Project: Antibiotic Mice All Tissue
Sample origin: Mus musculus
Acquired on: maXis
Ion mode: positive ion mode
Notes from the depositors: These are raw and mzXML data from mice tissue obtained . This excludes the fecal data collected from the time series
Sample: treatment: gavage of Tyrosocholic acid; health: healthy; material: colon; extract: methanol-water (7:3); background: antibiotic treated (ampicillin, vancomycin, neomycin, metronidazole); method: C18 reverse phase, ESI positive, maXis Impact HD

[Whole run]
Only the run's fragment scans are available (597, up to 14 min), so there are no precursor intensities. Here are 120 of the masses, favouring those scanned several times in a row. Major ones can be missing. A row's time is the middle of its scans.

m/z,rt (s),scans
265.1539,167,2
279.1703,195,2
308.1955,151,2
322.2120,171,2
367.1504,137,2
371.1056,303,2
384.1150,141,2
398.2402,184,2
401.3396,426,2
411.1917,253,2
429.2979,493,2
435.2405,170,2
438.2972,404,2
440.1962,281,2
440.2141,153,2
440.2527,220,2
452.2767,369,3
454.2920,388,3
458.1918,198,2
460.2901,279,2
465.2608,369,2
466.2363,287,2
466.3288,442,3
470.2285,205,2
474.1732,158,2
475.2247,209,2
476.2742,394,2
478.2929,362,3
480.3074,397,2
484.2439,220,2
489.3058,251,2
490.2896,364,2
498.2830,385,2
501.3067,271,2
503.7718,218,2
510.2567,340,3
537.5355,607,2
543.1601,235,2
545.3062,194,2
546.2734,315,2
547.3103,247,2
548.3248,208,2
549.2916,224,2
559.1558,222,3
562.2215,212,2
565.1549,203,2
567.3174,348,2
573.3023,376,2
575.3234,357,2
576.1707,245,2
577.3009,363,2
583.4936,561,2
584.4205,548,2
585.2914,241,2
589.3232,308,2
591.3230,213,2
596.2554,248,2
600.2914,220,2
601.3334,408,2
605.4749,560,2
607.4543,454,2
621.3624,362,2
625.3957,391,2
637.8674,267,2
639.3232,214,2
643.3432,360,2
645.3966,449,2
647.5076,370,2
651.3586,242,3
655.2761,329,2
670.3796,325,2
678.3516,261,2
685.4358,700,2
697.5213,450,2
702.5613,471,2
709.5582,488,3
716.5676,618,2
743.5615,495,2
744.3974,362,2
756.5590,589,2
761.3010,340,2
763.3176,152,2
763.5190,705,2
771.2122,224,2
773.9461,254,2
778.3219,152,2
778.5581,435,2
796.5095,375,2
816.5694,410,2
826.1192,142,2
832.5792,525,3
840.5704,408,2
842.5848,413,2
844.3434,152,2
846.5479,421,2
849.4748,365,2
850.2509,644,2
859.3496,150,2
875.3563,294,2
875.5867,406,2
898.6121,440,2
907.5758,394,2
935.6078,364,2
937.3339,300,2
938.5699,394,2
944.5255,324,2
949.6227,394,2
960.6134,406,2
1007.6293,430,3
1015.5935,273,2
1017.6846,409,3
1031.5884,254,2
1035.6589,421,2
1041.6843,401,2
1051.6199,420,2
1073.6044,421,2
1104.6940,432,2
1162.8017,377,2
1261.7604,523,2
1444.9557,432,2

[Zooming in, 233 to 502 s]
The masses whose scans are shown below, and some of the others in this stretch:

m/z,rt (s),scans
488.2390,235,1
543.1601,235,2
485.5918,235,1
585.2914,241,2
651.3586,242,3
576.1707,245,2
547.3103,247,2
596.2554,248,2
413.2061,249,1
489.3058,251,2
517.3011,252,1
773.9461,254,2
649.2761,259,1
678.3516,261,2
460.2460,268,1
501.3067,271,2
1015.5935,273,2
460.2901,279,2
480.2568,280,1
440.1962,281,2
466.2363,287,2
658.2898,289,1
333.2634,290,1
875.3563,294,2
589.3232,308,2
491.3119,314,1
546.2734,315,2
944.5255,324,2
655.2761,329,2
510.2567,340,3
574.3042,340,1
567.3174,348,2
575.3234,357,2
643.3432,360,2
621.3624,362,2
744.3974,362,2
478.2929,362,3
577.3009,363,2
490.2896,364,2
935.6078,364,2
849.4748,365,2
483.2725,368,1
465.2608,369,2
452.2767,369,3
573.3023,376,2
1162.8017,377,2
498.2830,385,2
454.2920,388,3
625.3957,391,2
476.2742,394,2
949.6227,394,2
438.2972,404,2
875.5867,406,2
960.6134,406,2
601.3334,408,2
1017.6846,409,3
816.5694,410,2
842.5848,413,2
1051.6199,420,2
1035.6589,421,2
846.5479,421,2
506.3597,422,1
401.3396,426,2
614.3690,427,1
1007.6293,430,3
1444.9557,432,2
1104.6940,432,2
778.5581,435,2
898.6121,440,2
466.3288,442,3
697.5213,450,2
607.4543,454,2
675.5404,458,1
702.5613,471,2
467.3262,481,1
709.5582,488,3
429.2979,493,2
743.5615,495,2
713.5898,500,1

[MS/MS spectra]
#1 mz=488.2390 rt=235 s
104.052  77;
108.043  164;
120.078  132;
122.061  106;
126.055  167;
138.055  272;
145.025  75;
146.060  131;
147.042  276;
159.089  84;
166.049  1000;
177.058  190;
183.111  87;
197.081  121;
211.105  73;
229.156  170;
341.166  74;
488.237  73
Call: Fragments with one fitting formula: 138.055 C7H8NO2+, 126.055 C6H8NO2+.

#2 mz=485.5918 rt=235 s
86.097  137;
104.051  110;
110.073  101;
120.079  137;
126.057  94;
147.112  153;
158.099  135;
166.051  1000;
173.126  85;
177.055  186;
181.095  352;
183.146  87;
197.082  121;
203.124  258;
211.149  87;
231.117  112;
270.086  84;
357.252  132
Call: Fragments with one fitting formula: 147.112 C6H15N2O2+.

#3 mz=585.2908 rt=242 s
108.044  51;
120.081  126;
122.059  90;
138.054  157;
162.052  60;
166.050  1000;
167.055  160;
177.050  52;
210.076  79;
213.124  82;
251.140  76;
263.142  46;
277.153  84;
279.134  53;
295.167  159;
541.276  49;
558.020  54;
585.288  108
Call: Fragments with one fitting formula: 122.059 C7H8NO+, 120.081 C8H10N+.

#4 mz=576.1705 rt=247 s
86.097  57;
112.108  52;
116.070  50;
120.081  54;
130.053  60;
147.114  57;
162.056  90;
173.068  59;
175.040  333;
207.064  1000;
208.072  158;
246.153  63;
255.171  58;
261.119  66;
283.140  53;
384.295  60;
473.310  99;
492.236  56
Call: Ion formula probably C27H30NO13+. Estimated probability 0.80.
Annotated peaks: 207.064 = C11H11O4+; 175.040 = C10H7O3+; 120.081 = C8H10N+; 116.070 = C5H10NO2+; 86.097 = C5H12N+

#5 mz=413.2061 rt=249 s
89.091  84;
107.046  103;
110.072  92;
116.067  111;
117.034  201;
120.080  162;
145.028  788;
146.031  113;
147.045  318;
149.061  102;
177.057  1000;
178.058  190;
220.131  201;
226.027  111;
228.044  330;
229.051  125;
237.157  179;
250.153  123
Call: Likely formula C23H28N2O5 ([M+H]+, ion C23H29N2O5+). Estimated probability 0.81. Likely class: Cinnamic acids and derivatives.
Annotated peaks: 177.057 = C13H7N+•; 147.045 = C9H7O2+; 145.028 = C9H5O2+; 117.034 = C8H5O+; 107.046 = C2H7N2O3+

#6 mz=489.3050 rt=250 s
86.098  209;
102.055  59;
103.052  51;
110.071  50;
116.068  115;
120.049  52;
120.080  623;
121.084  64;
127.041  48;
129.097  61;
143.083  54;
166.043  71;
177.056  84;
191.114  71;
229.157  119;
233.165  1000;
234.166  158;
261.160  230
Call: Likely formula C26H40N4O5 ([M+H]+, ion C26H41N4O5+). Estimated probability 0.93. Likely class: Polypeptides. This scan alone may not settle the call.
Annotated peaks: 261.160 = C15H21N2O2+; 233.165 = C14H21N2O+; 229.157 = C14H19N3+•; 191.114 = C6H15N4O3+; 120.080 = C8H10N+; 110.071 = C5H8N3+; 102.055 = C4H8NO2+

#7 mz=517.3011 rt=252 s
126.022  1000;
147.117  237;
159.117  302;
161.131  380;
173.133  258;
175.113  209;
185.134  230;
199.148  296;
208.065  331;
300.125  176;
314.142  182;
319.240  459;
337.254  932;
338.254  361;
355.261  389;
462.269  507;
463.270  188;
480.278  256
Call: Likely taurohyocholic acid, CC(CCC(=O)NCCS(=O)(=O)O)C1CCC2C3C(O)C(O)C4CC(O)CCC4(C)C3CCC12C or a close isomer (C26H45NO7S, [M+H]+). Estimated probability 0.75. Likely class: Steroids and steroid derivatives. What was isolated is the M+1 isotope of that ion.

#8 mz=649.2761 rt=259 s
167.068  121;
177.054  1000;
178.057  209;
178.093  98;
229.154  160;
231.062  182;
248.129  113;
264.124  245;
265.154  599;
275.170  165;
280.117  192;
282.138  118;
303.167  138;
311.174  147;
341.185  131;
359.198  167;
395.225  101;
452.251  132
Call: Likely formula C35H40N2O10 ([M+H]+, ion C35H41N2O10+). This scan alone may not settle the call. Estimated probability 0.74.
Annotated peaks: 395.225 = C28H29NO+•; 341.185 = C20H25N2O3+; 311.174 = C19H23N2O2+; 280.117 = C14H18NO5+; 265.154 = C14H21N2O3+; 264.124 = C17H16N2O+•; 229.154 = C11H21N2O3+; 177.054 = C10H9O3+

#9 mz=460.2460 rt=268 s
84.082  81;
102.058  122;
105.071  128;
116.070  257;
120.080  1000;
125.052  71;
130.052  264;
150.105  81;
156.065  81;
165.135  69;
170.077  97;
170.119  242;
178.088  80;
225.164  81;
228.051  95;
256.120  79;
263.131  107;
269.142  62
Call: Fragments with one fitting formula: 156.065 C7H10NO3+, 120.080 C8H10N+. Commonly read as 120.080 (phenylalanine immonium), though other structures fit.

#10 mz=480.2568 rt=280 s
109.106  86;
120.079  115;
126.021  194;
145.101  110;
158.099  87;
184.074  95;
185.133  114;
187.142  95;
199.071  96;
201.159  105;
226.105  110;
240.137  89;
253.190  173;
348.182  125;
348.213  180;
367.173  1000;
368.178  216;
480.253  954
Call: Fragments with one fitting formula: 145.101 C11H13+.

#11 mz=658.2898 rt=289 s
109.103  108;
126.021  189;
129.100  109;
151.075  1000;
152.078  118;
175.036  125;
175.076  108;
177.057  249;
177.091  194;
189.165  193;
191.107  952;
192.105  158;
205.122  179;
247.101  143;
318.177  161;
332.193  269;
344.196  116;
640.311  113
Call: Fragments with one fitting formula: 151.075 C9H11O2+.

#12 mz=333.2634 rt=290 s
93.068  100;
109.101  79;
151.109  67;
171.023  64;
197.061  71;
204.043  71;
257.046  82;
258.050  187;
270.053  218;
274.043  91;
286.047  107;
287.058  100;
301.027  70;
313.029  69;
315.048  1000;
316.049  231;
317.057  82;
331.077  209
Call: Fragments with one fitting formula: 109.101 C8H13+.

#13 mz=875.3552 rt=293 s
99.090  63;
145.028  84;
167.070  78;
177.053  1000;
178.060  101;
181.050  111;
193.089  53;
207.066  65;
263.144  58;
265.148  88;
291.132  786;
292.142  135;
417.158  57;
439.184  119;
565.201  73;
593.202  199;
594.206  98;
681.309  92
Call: Ion formula probably C46H55N2O15+. Estimated probability 0.53.
Annotated peaks: 681.309 = C34H49O14+; 593.202 = C32H33O11+; 565.201 = C26H33N2O12+; 439.184 = C24H27N2O6+; 291.132 = C15H19N2O4+; 181.050 = C9H9O4+; 177.053 = C10H9O3+; 167.070 = C9H11O3+; 145.028 = C9H5O2+

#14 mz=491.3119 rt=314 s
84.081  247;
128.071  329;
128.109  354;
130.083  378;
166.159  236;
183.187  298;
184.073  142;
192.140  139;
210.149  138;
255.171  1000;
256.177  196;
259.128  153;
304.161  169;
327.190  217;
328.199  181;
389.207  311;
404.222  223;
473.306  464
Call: Fragments with one fitting formula: 166.159 C11H20N+, 128.071 C6H10NO2+, 84.081 C5H10N+. Commonly read as 84.081 (lysine or pipecolate immonium), though other structures fit.

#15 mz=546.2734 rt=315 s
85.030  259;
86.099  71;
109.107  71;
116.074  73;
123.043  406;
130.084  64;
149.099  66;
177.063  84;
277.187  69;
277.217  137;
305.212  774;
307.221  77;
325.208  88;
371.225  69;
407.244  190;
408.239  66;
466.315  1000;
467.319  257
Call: Likely formula C26H43NO9S ([M+H]+, ion C26H44NO9S+).

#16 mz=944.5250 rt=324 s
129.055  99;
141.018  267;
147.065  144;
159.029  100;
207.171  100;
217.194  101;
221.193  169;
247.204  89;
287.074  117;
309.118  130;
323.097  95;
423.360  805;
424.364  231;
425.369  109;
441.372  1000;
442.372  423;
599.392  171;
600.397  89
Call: No annotation.

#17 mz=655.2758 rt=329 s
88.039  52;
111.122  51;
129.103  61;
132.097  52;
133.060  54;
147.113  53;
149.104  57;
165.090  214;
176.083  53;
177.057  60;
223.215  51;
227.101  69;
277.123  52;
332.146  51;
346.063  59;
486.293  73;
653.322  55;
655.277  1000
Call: Ion formula probably C36H39N4O8+. Estimated probability 0.52.
Annotated peaks: 655.277 = C36H39N4O8+ precursor; 277.123 = C19H17O2+; 177.057 = C13H7N+•; 176.083 = C11H12O2+•; 165.090 = C10H13O2+; 147.113 = C6H15N2O2+; 133.060 = C4H9N2O3+; 129.103 = C6H13N2O+; 88.039 = C3H6NO2+

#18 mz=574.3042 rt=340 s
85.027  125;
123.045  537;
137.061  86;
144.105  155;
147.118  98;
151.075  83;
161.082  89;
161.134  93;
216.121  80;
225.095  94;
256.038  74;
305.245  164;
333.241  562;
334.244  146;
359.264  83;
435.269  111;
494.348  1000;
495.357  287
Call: Likely formula C28H47NO9S ([M+H]+, ion C28H48NO9S+). This scan alone may not settle the call. Estimated probability 0.86.
Ranked candidates for C28H47NO9S [M+H]+: C[N+](C)(C)CC(CC(=O)[O-])OC(=O)CCCCCCCCCCCCCCc1cc(O)cc(OS(=O)(=O)O)c1 (in silico): 0.17; not listed: 0.83
Annotated peaks: 494.348 = C28H48NO6+ loss of SO3; 333.241 = C21H33O3+; 151.075 = C9H11O2+; 85.027 = C4H5O2+

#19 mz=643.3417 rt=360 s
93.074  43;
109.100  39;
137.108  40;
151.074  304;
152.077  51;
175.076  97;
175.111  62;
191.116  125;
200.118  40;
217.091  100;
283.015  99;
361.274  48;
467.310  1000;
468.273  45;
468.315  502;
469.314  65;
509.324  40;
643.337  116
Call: Ion formula probably C34H52NaO10+. This scan alone may not settle the call.

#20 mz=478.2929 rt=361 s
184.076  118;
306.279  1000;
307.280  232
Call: Tentatively GP-NAE 18:2, CCCCCC=CCC=CCCCCCCCC(=O)NCCOP(=O)(O)OCC(O)CO or a related isomer (C23H44NO7P, [M+H]+). Estimated probability 0.55. Likely class: Glycerophospholipids.
Annotated peaks: 306.279 = C20H36NO+; 184.076 = C12H10NO+

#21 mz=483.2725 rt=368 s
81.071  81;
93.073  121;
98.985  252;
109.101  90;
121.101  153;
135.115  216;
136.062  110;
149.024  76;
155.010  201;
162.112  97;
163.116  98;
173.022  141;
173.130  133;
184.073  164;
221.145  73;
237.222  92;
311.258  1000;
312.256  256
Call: Fragments with one fitting formula: 162.112 C7H16NO3+, 136.062 C5H6N5+, 121.101 C9H13+, 109.101 C8H13+.

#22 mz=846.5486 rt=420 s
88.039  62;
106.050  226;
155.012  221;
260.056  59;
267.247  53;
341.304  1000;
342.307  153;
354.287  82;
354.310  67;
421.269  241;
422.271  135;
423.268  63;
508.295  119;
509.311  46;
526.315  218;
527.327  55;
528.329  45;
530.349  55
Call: Likely formula C44H80NO12P ([M+H]+, ion C44H81NO12P+). Estimated probability 0.78. Likely class: Glycerophospholipids.
Annotated peaks: 528.329 = C24H51NO9P+; 526.315 = C24H49NO9P+; 509.311 = C28H45O8+; 508.295 = C28H45O6P+•; 423.268 = C31H35O+; 341.304 = C21H41O3+; 106.050 = C3H8NO3+; 88.039 = C3H6NO2+

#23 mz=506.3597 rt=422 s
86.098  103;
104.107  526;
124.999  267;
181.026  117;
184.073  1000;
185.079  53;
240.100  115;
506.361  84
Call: A weak lead: LPC O-18:2, C26H52NO6P, [M+H]+. Estimated probability 0.51.
Annotated peaks: 506.361 = C26H53NO6P+ precursor; 240.100 = C8H19NO5P+; 184.073 = C5H15NO4P+; 181.026 = C5H10O5P+; 124.999 = C2H6O4P+; 104.107 = C5H14NO+

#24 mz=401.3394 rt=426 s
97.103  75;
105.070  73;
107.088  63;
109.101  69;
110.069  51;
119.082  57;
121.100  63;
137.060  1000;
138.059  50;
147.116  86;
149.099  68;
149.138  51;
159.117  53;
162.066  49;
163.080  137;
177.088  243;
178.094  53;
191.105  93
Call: Ion formula probably C27H45O2+. This scan alone may not settle the call. Estimated probability 0.81.
Ranked candidates for C27H44O2 [M+H]+: CC(C)=CCCC(C)CCCC(C)CCCC1(C)CCc2cc(O)cc(C)c2O1: 0.08; CC(=CCCC(C)CCCC1(C)CCc2cc(O)cc(C)c2O1)CCCC(C)C: 0.03; not listed: 0.89
Annotated peaks: 159.117 = C12H15+; 147.116 = C11H15+; 137.060 = C8H9O2+; 121.100 = C9H13+; 109.101 = C8H13+; 105.070 = C8H9+

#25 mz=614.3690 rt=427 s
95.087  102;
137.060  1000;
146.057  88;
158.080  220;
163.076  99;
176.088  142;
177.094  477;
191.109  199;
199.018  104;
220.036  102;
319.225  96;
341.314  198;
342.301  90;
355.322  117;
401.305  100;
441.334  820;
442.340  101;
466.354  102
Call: Ion formula probably C35H52NO8+. Estimated probability 0.52.
Annotated peaks: 441.334 = C29H45O3+; 401.305 = C26H41O3+; 355.322 = C25H41N+•; 342.301 = C20H40NO3+; 319.225 = C20H31O3+; 220.036 = C11H8O5+•; 158.080 = C7H12NO3+; 137.060 = C8H9O2+

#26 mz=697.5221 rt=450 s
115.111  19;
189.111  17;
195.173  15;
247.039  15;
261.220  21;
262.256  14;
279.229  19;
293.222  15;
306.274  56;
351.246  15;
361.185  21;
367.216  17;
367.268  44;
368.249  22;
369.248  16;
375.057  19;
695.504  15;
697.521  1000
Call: Fragments with one fitting formula: 115.111 C7H15O+.

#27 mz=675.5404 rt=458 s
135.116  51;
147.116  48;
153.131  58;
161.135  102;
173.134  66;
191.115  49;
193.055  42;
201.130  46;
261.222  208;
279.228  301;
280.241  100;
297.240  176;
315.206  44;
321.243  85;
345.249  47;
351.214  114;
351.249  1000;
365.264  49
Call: Ion formula probably C37H76N2O6P+. This scan alone may not settle the call.

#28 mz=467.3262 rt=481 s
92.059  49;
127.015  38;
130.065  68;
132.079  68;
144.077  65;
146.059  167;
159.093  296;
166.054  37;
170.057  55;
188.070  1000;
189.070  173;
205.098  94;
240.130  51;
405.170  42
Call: Likely formula C29H42N2O3 ([M+H]+, ion C29H43N2O3+). Estimated probability 0.90. Likely class: Carboxylic acids and derivatives. This scan alone may not settle the call.
Annotated peaks: 189.070 = C15H9+; 188.070 = C11H10NO2+; 130.065 = C9H8N+

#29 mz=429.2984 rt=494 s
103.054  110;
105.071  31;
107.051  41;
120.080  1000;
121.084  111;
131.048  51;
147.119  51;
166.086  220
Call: Fragments with one fitting formula: 166.086 C9H12NO2+, 120.080 C8H10N+, 103.054 C8H7+. Commonly read as 120.080 (phenylalanine immonium), though other structures fit.

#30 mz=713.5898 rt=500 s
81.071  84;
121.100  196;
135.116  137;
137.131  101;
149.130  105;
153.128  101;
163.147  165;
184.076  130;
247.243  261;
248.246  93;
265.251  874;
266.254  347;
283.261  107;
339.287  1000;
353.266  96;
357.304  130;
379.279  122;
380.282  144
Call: Ion formula C42H81O8+; adduct and structure open. This scan alone may not settle the call.

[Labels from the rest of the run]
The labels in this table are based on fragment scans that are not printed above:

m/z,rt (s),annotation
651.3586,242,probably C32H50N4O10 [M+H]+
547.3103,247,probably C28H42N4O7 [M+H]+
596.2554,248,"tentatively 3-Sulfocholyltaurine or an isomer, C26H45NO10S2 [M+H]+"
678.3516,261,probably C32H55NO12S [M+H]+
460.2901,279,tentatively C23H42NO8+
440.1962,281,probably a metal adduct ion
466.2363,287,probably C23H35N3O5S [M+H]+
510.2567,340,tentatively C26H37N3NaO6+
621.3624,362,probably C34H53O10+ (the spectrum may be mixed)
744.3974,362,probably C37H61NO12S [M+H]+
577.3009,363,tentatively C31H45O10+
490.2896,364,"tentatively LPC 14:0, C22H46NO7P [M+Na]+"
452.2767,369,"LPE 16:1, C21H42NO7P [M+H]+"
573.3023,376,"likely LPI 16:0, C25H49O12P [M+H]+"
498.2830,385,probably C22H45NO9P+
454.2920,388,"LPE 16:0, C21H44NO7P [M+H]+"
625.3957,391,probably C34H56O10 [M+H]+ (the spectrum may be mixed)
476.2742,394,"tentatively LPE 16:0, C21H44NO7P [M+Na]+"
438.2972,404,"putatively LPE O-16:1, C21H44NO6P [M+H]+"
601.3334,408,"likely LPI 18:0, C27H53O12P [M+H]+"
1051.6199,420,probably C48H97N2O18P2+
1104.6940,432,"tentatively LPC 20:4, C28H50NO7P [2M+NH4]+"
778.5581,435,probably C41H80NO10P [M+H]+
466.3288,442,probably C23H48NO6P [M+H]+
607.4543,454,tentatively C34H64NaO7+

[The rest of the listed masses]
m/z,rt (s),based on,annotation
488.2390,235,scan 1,not assigned
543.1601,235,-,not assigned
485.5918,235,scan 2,not assigned
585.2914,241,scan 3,not assigned
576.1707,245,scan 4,tentatively C27H30NO13+
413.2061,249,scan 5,probably C23H28N2O5 [M+H]+
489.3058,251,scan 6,probably C26H40N4O5 [M+H]+
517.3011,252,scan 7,perhaps an isotope peak of C26H46NO7S+
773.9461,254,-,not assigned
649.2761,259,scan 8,probably C35H40N2O10 [M+H]+
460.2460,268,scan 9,not assigned
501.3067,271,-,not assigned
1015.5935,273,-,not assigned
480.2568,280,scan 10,not assigned
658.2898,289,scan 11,not assigned
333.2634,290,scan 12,not assigned
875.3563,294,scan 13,tentatively C46H55N2O15+
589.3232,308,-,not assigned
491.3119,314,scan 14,not assigned
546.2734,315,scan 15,probably C26H43NO9S [M+H]+
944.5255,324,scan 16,not assigned
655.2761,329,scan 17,tentatively C36H39N4O8+
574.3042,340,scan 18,probably C28H47NO9S [M+H]+
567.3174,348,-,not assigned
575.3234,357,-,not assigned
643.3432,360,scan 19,tentatively C34H52NaO10+
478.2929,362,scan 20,"tentatively GP-NAE 18:2 or an isomer, C23H44NO7P [M+H]+"
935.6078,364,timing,probably [2M+H]+ of the molecule that gives 490.2896 (tentatively LPC 14:0)
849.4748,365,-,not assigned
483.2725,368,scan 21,not assigned
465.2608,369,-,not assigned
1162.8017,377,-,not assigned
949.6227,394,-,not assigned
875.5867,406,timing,probably [2M+H]+ of the molecule that gives 438.2972 (putatively LPE O-16:1)
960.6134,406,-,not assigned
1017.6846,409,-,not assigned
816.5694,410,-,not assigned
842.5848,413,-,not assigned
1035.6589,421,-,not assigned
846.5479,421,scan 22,probably C44H80NO12P [M+H]+
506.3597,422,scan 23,"tentatively LPC O-18:2, C26H52NO6P [M+H]+"
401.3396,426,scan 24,tentatively C27H45O2+
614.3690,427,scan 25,tentatively C35H52NO8+
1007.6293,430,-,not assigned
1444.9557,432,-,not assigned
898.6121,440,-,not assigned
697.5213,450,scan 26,not assigned
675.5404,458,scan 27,tentatively C37H76N2O6P+
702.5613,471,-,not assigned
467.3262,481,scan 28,probably C29H42N2O3 [M+H]+
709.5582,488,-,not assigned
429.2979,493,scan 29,not assigned
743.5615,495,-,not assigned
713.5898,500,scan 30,probably C42H81O8+

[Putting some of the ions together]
- At 364 s, 2 masses probably come from one molecule, tentatively LPC 14:0 (C22H46NO7P): 490.2896 [M+Na]+ and 935.6078 [2M+H]+.
- At 404 s, 2 masses probably come from one molecule, putatively LPE O-16:1 (C21H44NO6P): 438.2972 [M+H]+ and 875.5867 [2M+H]+.